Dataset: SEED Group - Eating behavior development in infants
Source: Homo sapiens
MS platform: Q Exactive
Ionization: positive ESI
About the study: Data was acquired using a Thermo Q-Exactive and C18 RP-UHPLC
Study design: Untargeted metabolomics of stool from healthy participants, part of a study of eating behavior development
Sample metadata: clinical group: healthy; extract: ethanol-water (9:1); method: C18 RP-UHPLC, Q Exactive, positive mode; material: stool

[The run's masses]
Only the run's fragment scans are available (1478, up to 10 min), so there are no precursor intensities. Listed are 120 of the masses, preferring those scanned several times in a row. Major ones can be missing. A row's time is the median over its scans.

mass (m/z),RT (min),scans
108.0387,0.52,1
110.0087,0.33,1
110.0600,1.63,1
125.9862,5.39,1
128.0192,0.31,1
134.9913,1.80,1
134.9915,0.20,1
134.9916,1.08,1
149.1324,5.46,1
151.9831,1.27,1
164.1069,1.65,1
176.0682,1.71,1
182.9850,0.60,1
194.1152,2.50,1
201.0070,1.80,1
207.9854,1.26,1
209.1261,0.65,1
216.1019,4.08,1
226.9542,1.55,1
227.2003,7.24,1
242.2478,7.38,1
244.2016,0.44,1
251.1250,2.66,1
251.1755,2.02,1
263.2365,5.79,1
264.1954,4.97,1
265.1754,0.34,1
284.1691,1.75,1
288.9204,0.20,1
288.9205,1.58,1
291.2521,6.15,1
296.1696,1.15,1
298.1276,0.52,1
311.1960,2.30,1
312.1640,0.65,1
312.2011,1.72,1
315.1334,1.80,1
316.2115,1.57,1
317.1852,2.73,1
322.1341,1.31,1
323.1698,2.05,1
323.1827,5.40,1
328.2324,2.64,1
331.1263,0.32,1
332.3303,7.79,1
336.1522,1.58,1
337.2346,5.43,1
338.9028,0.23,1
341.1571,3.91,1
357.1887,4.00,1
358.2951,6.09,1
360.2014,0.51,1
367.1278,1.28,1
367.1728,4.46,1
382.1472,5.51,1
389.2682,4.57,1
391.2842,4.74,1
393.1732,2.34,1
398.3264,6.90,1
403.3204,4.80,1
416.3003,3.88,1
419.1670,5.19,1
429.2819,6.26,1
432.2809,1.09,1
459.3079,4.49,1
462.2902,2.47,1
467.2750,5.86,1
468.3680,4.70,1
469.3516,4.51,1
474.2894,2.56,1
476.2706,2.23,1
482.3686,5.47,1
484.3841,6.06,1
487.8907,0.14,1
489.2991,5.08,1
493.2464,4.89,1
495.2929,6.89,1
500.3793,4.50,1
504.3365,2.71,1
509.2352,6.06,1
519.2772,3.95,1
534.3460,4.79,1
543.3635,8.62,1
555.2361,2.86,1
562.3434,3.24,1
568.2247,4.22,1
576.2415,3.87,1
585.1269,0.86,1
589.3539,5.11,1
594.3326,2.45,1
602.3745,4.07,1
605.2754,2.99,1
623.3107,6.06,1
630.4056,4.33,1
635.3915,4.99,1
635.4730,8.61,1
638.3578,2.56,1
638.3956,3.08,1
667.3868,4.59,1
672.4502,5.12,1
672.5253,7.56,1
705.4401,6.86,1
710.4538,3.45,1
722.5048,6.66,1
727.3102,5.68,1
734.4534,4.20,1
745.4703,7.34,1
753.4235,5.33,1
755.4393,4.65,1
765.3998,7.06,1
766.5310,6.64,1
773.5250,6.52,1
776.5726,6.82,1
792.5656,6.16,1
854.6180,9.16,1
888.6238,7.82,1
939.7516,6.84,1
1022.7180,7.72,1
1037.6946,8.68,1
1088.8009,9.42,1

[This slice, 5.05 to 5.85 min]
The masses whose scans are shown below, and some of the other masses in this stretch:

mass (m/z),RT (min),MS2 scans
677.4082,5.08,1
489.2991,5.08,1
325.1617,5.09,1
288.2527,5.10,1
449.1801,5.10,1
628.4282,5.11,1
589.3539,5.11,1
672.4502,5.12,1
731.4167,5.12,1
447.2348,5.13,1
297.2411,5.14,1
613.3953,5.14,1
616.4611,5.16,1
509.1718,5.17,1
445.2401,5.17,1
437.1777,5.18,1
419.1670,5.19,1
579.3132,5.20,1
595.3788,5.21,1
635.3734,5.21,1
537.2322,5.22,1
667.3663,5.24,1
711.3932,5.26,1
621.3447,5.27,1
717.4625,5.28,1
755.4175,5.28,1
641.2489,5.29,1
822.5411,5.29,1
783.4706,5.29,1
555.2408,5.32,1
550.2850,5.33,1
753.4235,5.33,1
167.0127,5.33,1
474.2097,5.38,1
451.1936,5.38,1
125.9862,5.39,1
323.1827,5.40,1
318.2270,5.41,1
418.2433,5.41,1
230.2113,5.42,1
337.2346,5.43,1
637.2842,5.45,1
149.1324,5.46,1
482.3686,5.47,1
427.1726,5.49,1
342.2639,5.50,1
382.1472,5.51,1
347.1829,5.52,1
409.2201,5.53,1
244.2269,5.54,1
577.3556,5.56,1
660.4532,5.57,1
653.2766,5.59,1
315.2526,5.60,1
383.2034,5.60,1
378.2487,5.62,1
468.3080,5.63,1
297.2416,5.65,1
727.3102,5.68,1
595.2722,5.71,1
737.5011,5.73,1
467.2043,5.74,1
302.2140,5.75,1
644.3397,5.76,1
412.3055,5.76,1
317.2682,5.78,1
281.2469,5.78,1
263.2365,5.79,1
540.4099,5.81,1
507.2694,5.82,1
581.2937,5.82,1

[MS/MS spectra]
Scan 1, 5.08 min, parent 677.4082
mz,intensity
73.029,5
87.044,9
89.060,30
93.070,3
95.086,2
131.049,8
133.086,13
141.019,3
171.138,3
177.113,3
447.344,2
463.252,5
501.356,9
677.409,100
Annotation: Best ion formula, uncertain: C32H62NaO13+. Another ion of the same compound would help confirm this.
Peak assignments:
m/z 677.409 C32H62NaO13+ precursor
m/z 447.344 C26H48NaO4+
m/z 177.113 C8H17O4+
m/z 171.138 C10H19O2+
m/z 141.019 C6H5O4+
m/z 131.049 C9H7O+
m/z 95.086 C7H11+
m/z 93.070 C7H9+
m/z 89.060 C4H9O2+
m/z 87.044 C4H7O2+
m/z 73.029 C3H5O2+

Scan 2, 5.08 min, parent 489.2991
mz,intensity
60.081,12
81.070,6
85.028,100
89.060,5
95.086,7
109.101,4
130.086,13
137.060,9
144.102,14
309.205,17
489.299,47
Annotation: Fragments with one fitting formula: 144.102 C7H14NO2+, 130.086 C6H12NO2+, 95.086 C7H11+, 85.028 C4H5O2+, 81.070 C6H9+, 60.081 C3H10N+. Ranked ion formulas (unconfirmed): C24H45N2O6S+, score 0.29.

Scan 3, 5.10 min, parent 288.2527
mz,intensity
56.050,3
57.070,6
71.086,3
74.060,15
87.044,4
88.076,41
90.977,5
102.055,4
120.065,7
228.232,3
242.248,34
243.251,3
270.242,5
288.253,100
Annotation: C16H34NO3+; most likely C16H33NO3 as [M+H]+. No structure assigned. Class: Carboxylic acids and derivatives.
Peak assignments:
m/z 288.253 C16H34NO3+ precursor
m/z 270.242 C16H32NO2+
m/z 242.248 C15H32NO+
m/z 228.232 C14H30NO+
m/z 120.065 C4H10NO3+
m/z 102.055 C4H8NO2+
m/z 88.076 C4H10NO+
m/z 87.044 C4H7O2+
m/z 74.060 C3H8NO+
m/z 71.086 C5H11+
m/z 57.070 C4H9+
m/z 56.050 C3H6N+
Candidates for C16H33NO3 [M+H]+, with the chance of each:
2-[dodecyl(2-hydroxyethyl)amino]acetic acid, CCCCCCCCCCCCN(CCO)CC(=O)O (0.25)
none of these (0.75)

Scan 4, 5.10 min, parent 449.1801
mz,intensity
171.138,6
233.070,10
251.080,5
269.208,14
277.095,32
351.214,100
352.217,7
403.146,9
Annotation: C18H34NaO9S+; most likely C18H34O9S as [M+Na]+. No structure assigned. Another ion of the same compound would help confirm this.
Peak assignments:
m/z 351.214 C18H32NaO5+
m/z 269.208 C14H30NaO3+
m/z 171.138 C10H19O2+

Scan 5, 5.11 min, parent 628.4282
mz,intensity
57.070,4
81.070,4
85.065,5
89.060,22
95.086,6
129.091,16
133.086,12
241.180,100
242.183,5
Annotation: C30H62NO12+; most likely C30H58O12 as [M+NH4]+. No structure assigned.
Peak assignments:
m/z 241.180 C14H25O3+
m/z 129.091 C7H13O2+
m/z 95.086 C7H11+
m/z 89.060 C4H9O2+
m/z 85.065 C5H9O+
m/z 81.070 C6H9+
m/z 57.070 C4H9+

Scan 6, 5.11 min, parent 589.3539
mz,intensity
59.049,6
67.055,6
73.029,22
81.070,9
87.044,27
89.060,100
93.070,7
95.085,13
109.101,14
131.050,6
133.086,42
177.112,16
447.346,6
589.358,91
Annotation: Fragments with one fitting formula: 109.101 C8H13+, 95.085 C7H11+, 93.070 C7H9+, 89.060 C4H9O2+, 87.044 C4H7O2+, 81.070 C6H9+, 73.029 C3H5O2+, 67.055 C5H7+, 59.049 C3H7O+.

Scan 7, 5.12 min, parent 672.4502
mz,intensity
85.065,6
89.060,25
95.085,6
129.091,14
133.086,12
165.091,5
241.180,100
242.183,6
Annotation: C32H66NO13+; most likely C32H62O13 as [M+NH4]+. No structure assigned.
Peak assignments:
m/z 241.180 C14H25O3+
m/z 165.091 C10H13O2+
m/z 129.091 C7H13O2+
m/z 95.085 C7H11+
m/z 89.060 C4H9O2+
m/z 85.065 C5H9O+

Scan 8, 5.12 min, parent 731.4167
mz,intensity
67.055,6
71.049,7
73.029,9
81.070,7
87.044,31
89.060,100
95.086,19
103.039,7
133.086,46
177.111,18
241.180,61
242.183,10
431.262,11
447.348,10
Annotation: Fragments with one fitting formula: 103.039 C4H7O3+, 95.086 C7H11+, 89.060 C4H9O2+, 87.044 C4H7O2+, 81.070 C6H9+, 73.029 C3H5O2+, 71.049 C4H7O+, 67.055 C5H7+. Ranked ion formulas (unconfirmed): C44H59O9+, score 0.16.

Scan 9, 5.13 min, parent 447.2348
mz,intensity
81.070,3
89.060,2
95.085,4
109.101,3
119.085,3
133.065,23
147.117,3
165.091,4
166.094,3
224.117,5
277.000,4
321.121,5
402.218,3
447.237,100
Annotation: Fragments with one fitting formula: 147.117 C11H15+, 119.085 C9H11+, 109.101 C8H13+, 95.085 C7H11+, 89.060 C4H9O2+, 81.070 C6H9+.

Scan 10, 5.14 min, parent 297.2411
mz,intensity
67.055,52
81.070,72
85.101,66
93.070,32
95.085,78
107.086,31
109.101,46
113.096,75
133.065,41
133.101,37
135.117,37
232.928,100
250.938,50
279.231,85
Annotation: The ion is C18H33O3+.
Peak assignments:
m/z 279.231 C18H31O2+
m/z 135.117 C10H15+
m/z 133.065 C9H9O+
m/z 113.096 C7H13O+
m/z 109.101 C8H13+
m/z 107.086 C8H11+
m/z 95.085 C7H11+
m/z 93.070 C7H9+
m/z 85.101 C6H13+
m/z 81.070 C6H9+
m/z 67.055 C5H7+

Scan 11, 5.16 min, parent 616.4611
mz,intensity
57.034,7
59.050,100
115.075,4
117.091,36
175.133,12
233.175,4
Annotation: Likely PPG (10), CC(O)COC(C)COC(C)COC(C)COC(C)COC(C)COC(C)COC(C)COC(C)COC(C)CO (C30H62O11, [M+NH4]+). Class: Organooxygen compounds.
Peak assignments:
m/z 233.175 C12H25O4+
m/z 175.133 C9H19O3+
m/z 117.091 C6H13O2+
m/z 115.075 C6H11O2+
m/z 59.050 C3H7O+
m/z 57.034 C3H5O+
Candidates for C30H62O11 [M+NH4]+, with the chance of each:
PPG (10), CC(O)COC(C)COC(C)COC(C)COC(C)COC(C)COC(C)COC(C)COC(C)COC(C)CO (0.81)
CC(O)COC(C)COC(C)COC(C)COC(C)COCC(C)OCC(C)OCC(C)OCC(C)OCC(C)O (0.06)
none of these (0.13)

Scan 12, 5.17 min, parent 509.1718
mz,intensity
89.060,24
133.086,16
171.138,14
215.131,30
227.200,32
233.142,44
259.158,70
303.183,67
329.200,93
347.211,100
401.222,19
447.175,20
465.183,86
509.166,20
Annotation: Losses from the precursor: CO2 to 465.183. Fragments with one fitting formula: 89.060 C4H9O2+.

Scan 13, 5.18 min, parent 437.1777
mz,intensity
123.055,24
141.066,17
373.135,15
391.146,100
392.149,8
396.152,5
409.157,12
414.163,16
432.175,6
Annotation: Fragments with one fitting formula: 141.066 C6H9N2O2+, 123.055 C6H7N2O+.

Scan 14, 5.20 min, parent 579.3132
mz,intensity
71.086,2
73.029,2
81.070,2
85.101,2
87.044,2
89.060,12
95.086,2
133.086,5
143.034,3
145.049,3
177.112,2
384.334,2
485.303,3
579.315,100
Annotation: Fragments with one fitting formula: 95.086 C7H11+, 89.060 C4H9O2+, 87.044 C4H7O2+, 85.101 C6H13+, 81.070 C6H9+, 73.029 C3H5O2+, 71.086 C5H11+.

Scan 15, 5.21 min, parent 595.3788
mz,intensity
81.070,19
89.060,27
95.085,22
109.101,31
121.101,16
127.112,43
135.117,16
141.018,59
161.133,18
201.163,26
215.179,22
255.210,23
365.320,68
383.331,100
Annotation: Fragments with one fitting formula: 161.133 C12H17+, 135.117 C10H15+, 127.112 C8H15O+, 121.101 C9H13+, 109.101 C8H13+, 95.085 C7H11+, 89.060 C4H9O2+, 81.070 C6H9+.

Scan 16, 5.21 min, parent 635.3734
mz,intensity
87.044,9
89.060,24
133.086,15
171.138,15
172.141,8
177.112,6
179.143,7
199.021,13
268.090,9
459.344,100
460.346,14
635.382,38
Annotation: C33H56NaO10+; most likely C33H56O10 as [M+Na]+. No structure assigned.
Peak assignments:
m/z 635.382 C33H56NaO10+ precursor
m/z 459.344 C27H48NaO4+
m/z 199.021 C6H8NaO6+
m/z 179.143 C12H19O+
m/z 177.112 C8H17O4+
m/z 171.138 C10H19O2+
m/z 89.060 C4H9O2+
m/z 87.044 C4H7O2+

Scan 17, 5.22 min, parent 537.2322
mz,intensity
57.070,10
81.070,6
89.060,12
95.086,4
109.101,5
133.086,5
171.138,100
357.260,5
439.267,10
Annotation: Best ion formula, uncertain: C27H37O11+.
Peak assignments:
m/z 171.138 C10H19O2+
m/z 109.101 C8H13+
m/z 95.086 C7H11+
m/z 89.060 C4H9O2+
m/z 81.070 C6H9+
m/z 57.070 C4H9+

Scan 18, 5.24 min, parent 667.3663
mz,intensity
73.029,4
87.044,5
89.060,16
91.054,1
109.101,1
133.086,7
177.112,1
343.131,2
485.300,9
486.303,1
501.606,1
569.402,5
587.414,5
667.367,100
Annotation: Fragments with one fitting formula: 109.101 C8H13+, 91.054 C7H7+, 89.060 C4H9O2+, 87.044 C4H7O2+, 73.029 C3H5O2+.

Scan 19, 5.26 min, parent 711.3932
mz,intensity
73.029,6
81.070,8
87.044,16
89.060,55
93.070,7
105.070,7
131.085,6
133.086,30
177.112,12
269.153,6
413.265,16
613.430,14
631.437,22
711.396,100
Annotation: Losses from the precursor: SO3 to 631.437. Fragments with one fitting formula: 131.085 C10H11+, 105.070 C8H9+, 93.070 C7H9+, 89.060 C4H9O2+, 87.044 C4H7O2+, 81.070 C6H9+, 73.029 C3H5O2+.

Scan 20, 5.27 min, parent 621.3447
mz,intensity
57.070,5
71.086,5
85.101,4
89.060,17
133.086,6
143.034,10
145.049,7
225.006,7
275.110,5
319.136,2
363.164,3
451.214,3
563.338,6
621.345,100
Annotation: Best ion formula, uncertain: C28H54NaO13+.
Peak assignments:
m/z 621.345 C28H54NaO13+ precursor
m/z 563.338 C26H52NaO11+
m/z 451.214 C18H36NaO11+
m/z 319.136 C12H24NaO8+
m/z 275.110 C10H20NaO7+
m/z 145.049 C6H9O4+
m/z 143.034 C6H7O4+
m/z 89.060 C4H9O2+
m/z 85.101 C6H13+
m/z 71.086 C5H11+
m/z 57.070 C4H9+
Candidates for C28H54O13 [M+Na]+, with the chance of each:
CCCCCCCC(=O)OCCOCCOCCOCCOCCOCCOCCOCCOCCOCC(=O)O (0.38)
CCCCC(CC)C(=O)OCCOCCOCCOCCOCCOCCOCCOCCOCCOCC(=O)O (0.09)
none of these (0.53)

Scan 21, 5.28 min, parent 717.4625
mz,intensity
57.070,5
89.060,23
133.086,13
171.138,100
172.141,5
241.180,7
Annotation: C34H69O15+; most likely C34H68O15 as [M+H]+. No structure assigned. Class: Fatty Acyls.
Peak assignments:
m/z 241.180 C14H25O3+
m/z 171.138 C10H19O2+
m/z 89.060 C4H9O2+
m/z 57.070 C4H9+
Candidates for C34H68O15 [M+H]+, with the chance of each:
CCCCCCCC(=O)OCCOCCOCCOCCOCCOCCOCCOCCOCCOCCOCCOCCOCCO (0.41)
CCCCC(CC)C(=O)OCCOCCOCCOCCOCCOCCOCCOCCOCCOCCOCCOCCOCCO (0.24)
none of these (0.35)

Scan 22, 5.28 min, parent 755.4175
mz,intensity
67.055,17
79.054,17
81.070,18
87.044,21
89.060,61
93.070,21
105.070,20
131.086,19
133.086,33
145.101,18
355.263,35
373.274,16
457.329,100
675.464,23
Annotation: Comes out with scan 21, and together they fit one molecule, C34H68O15, as [M+H]+ there and [M+K]+ here. That would make the ion C34H68KO15+.
Peak assignments:
m/z 457.329 C24H50KO5+
m/z 373.274 C24H37O3+
m/z 355.263 C24H35O2+
m/z 145.101 C11H13+
m/z 131.086 C10H11+
m/z 105.070 C8H9+
m/z 93.070 C7H9+
m/z 89.060 C4H9O2+
m/z 87.044 C4H7O2+
m/z 81.070 C6H9+
m/z 79.054 C6H7+
m/z 67.055 C5H7+

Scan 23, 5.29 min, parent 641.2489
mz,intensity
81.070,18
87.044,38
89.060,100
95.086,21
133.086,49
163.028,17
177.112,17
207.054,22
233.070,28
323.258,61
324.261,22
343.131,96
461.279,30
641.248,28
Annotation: Fragments with one fitting formula: 95.086 C7H11+, 89.060 C4H9O2+, 87.044 C4H7O2+, 81.070 C6H9+.

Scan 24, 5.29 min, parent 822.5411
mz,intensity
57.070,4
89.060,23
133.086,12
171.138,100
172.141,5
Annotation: Likely CCCCCCCC(=O)OCCOCCOCCOCCOCCOCCOCCOCCOCCOCCOCCOCCOCCOCCOCCO (C38H76O17, [M+NH4]+). Class: Fatty Acyls.
Peak assignments:
m/z 171.138 C10H19O2+ from *CCOC(=O)CCCCCCC
m/z 89.060 C4H9O2+ from *CCOCCO
m/z 57.070 C4H9+ from *CCCC
Candidates for C38H76O17 [M+NH4]+, with the chance of each:
CCCCCCCC(=O)OCCOCCOCCOCCOCCOCCOCCOCCOCCOCCOCCOCCOCCOCCOCCO (0.73)
CCCCC(CC)C(=O)OCCOCCOCCOCCOCCOCCOCCOCCOCCOCCOCCOCCOCCOCCOCCO (0.04)
none of these (0.23)

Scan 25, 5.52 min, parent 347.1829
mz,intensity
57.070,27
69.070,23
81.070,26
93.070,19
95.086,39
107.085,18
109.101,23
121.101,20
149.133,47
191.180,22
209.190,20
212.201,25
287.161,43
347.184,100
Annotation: C18H28NaO5+; most likely C18H28O5 as [M+Na]+. No structure assigned.
Peak assignments:
m/z 347.184 C18H28NaO5+ precursor
m/z 287.161 C16H24NaO3+
m/z 209.190 C14H25O+
m/z 191.180 C14H23+
m/z 149.133 C11H17+
m/z 121.101 C9H13+
m/z 109.101 C8H13+
m/z 107.085 C8H11+
m/z 95.086 C7H11+
m/z 93.070 C7H9+
m/z 81.070 C6H9+
m/z 69.070 C5H9+
m/z 57.070 C4H9+

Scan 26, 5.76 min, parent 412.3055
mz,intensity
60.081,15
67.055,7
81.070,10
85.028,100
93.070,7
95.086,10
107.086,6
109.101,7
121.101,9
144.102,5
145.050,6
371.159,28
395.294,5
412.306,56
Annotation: Fragments are those of a acylcarnitine. Mass fits CAR 16:2;O, C23H41NO5, as [M+H]+. The places of the oxygens and of any double bond are not determined.
Peak assignments:
m/z 412.306 C23H42NO5+ precursor
m/z 145.050 C6H9O4+
m/z 144.102 C7H14NO2+
m/z 121.101 C9H13+
m/z 109.101 C8H13+
m/z 107.086 C8H11+
m/z 95.086 C7H11+
m/z 93.070 C7H9+
m/z 85.028 C4H5O2+
m/z 81.070 C6H9+
m/z 67.055 C5H7+
m/z 60.081 C3H10N+

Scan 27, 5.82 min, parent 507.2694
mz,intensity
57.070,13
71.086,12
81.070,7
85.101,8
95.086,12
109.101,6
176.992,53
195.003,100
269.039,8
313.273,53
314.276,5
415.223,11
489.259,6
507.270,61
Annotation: [M+Na]+ of LPG 16:0, C22H45O9P.
Peak assignments:
m/z 507.270 C22H45NaO9P+ precursor
m/z 489.259 C22H43NaO8P+
m/z 313.273 C19H37O3+
m/z 195.003 C3H9NaO6P+
m/z 176.992 C3H7NaO5P+
m/z 109.101 C8H13+
m/z 95.086 C7H11+
m/z 85.101 C6H13+
m/z 81.070 C6H9+
m/z 71.086 C5H11+
m/z 57.070 C4H9+

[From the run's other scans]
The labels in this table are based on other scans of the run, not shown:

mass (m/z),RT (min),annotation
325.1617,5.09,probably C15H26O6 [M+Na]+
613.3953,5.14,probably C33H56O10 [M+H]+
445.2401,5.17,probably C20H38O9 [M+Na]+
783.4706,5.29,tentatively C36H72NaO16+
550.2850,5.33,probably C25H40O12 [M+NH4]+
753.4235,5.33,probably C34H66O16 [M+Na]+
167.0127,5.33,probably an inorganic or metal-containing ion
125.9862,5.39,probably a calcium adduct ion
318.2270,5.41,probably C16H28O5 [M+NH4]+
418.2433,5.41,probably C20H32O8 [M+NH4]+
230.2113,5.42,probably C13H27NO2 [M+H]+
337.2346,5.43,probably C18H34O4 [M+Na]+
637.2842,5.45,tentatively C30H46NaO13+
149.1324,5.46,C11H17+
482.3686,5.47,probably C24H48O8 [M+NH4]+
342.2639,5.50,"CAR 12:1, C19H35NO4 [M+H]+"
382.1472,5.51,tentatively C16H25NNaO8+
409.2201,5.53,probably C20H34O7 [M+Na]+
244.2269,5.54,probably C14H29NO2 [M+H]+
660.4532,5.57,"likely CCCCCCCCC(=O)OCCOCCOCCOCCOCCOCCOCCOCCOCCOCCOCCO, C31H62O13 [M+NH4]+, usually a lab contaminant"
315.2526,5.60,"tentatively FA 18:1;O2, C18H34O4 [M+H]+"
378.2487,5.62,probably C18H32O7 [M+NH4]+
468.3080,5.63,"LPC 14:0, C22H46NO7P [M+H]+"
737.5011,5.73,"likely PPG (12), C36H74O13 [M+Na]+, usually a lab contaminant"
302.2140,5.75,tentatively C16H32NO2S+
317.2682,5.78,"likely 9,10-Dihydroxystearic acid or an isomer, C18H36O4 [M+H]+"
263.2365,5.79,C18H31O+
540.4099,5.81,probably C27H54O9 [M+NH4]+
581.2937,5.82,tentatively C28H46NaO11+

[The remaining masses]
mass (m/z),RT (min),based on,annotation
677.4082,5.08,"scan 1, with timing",probably [M+Na]+ of the molecule that gives 672.4502 (C32H62O13)
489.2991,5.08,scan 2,unassigned
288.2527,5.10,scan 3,probably C16H33NO3 [M+H]+
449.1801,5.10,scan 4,probably C18H34O9S [M+Na]+
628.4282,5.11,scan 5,probably C30H58O12 [M+NH4]+
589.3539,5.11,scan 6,unassigned
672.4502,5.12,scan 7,probably C32H62O13 [M+NH4]+
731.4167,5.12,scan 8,unassigned
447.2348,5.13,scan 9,unassigned
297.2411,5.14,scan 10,C18H33O3+
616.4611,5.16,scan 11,"likely PPG (10), C30H62O11 [M+NH4]+, usually a lab contaminant"
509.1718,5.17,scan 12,unassigned
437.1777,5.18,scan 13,unassigned
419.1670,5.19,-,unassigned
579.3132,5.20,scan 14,unassigned
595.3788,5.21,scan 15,unassigned
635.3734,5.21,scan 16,probably C33H56O10 [M+Na]+
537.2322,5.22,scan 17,tentatively C27H37O11+
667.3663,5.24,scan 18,unassigned
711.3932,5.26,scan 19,unassigned
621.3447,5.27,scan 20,tentatively C28H54NaO13+
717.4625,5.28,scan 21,probably C34H68O15 [M+H]+
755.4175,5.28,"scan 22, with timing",probably [M+K]+ of the molecule that gives 717.4625 (C34H68O15)
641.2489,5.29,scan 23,unassigned
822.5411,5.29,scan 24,"likely CCCCCCCC(=O)OCCOCCOCCOCCOCCOCCOCCOCCOCCOCCOCCOCCOCCOCCOCCO, C38H76O17 [M+NH4]+, usually a lab contaminant"
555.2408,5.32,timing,probably [M+Na]+ of the molecule that gives 550.2850 (C25H40O12)
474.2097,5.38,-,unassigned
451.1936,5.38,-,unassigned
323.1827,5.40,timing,probably [M+Na]+ of the molecule that gives 318.2270 (C16H28O5)
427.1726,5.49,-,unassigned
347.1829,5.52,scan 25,probably C18H28O5 [M+Na]+
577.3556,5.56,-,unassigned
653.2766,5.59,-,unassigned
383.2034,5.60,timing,probably [M+Na]+ of the molecule that gives 378.2487 (C18H32O7)
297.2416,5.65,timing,probably [M+H-H2O]+ of the molecule that gives 315.2526 (tentatively FA 18:1;O2)
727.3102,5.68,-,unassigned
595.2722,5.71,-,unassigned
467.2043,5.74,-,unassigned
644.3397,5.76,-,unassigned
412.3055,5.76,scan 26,"CAR 16:2;O, C23H41NO5 [M+H]+"
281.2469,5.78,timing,"probably [M+H-2H2O]+ of the molecule that gives 317.2682 (likely 9,10-Dihydroxystearic acid or an isomer)"
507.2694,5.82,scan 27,"LPG 16:0, C22H45O9P [M+Na]+"

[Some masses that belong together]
- At 5.12 min, 2 masses probably come from one molecule, C32H62O13: 672.4502 [M+NH4]+ and 677.4082 [M+Na]+.
- At 5.28 min, 2 masses probably come from one molecule, C34H68O15: 717.4625 [M+H]+ and 755.4175 [M+K]+.
- At 5.33 min, 2 masses probably come from one molecule, C25H40O12: 550.2850 [M+NH4]+ and 555.2408 [M+Na]+.
- At 5.41 min, 2 masses probably come from one molecule, C16H28O5: 318.2270 [M+NH4]+ and 323.1827 [M+Na]+.
- At 5.60 min, 2 masses probably come from one molecule, tentatively FA 18:1;O2 (C18H34O4): 315.2526 [M+H]+ and 297.2416 [M+H-H2O]+.
- At 5.62 min, 2 masses probably come from one molecule, C18H32O7: 378.2487 [M+NH4]+ and 383.2034 [M+Na]+.
- At 5.78 min, 2 masses probably come from one molecule, likely 9,10-Dihydroxystearic acid or an isomer (C18H36O4): 317.2682 [M+H]+ and 281.2469 [M+H-2H2O]+.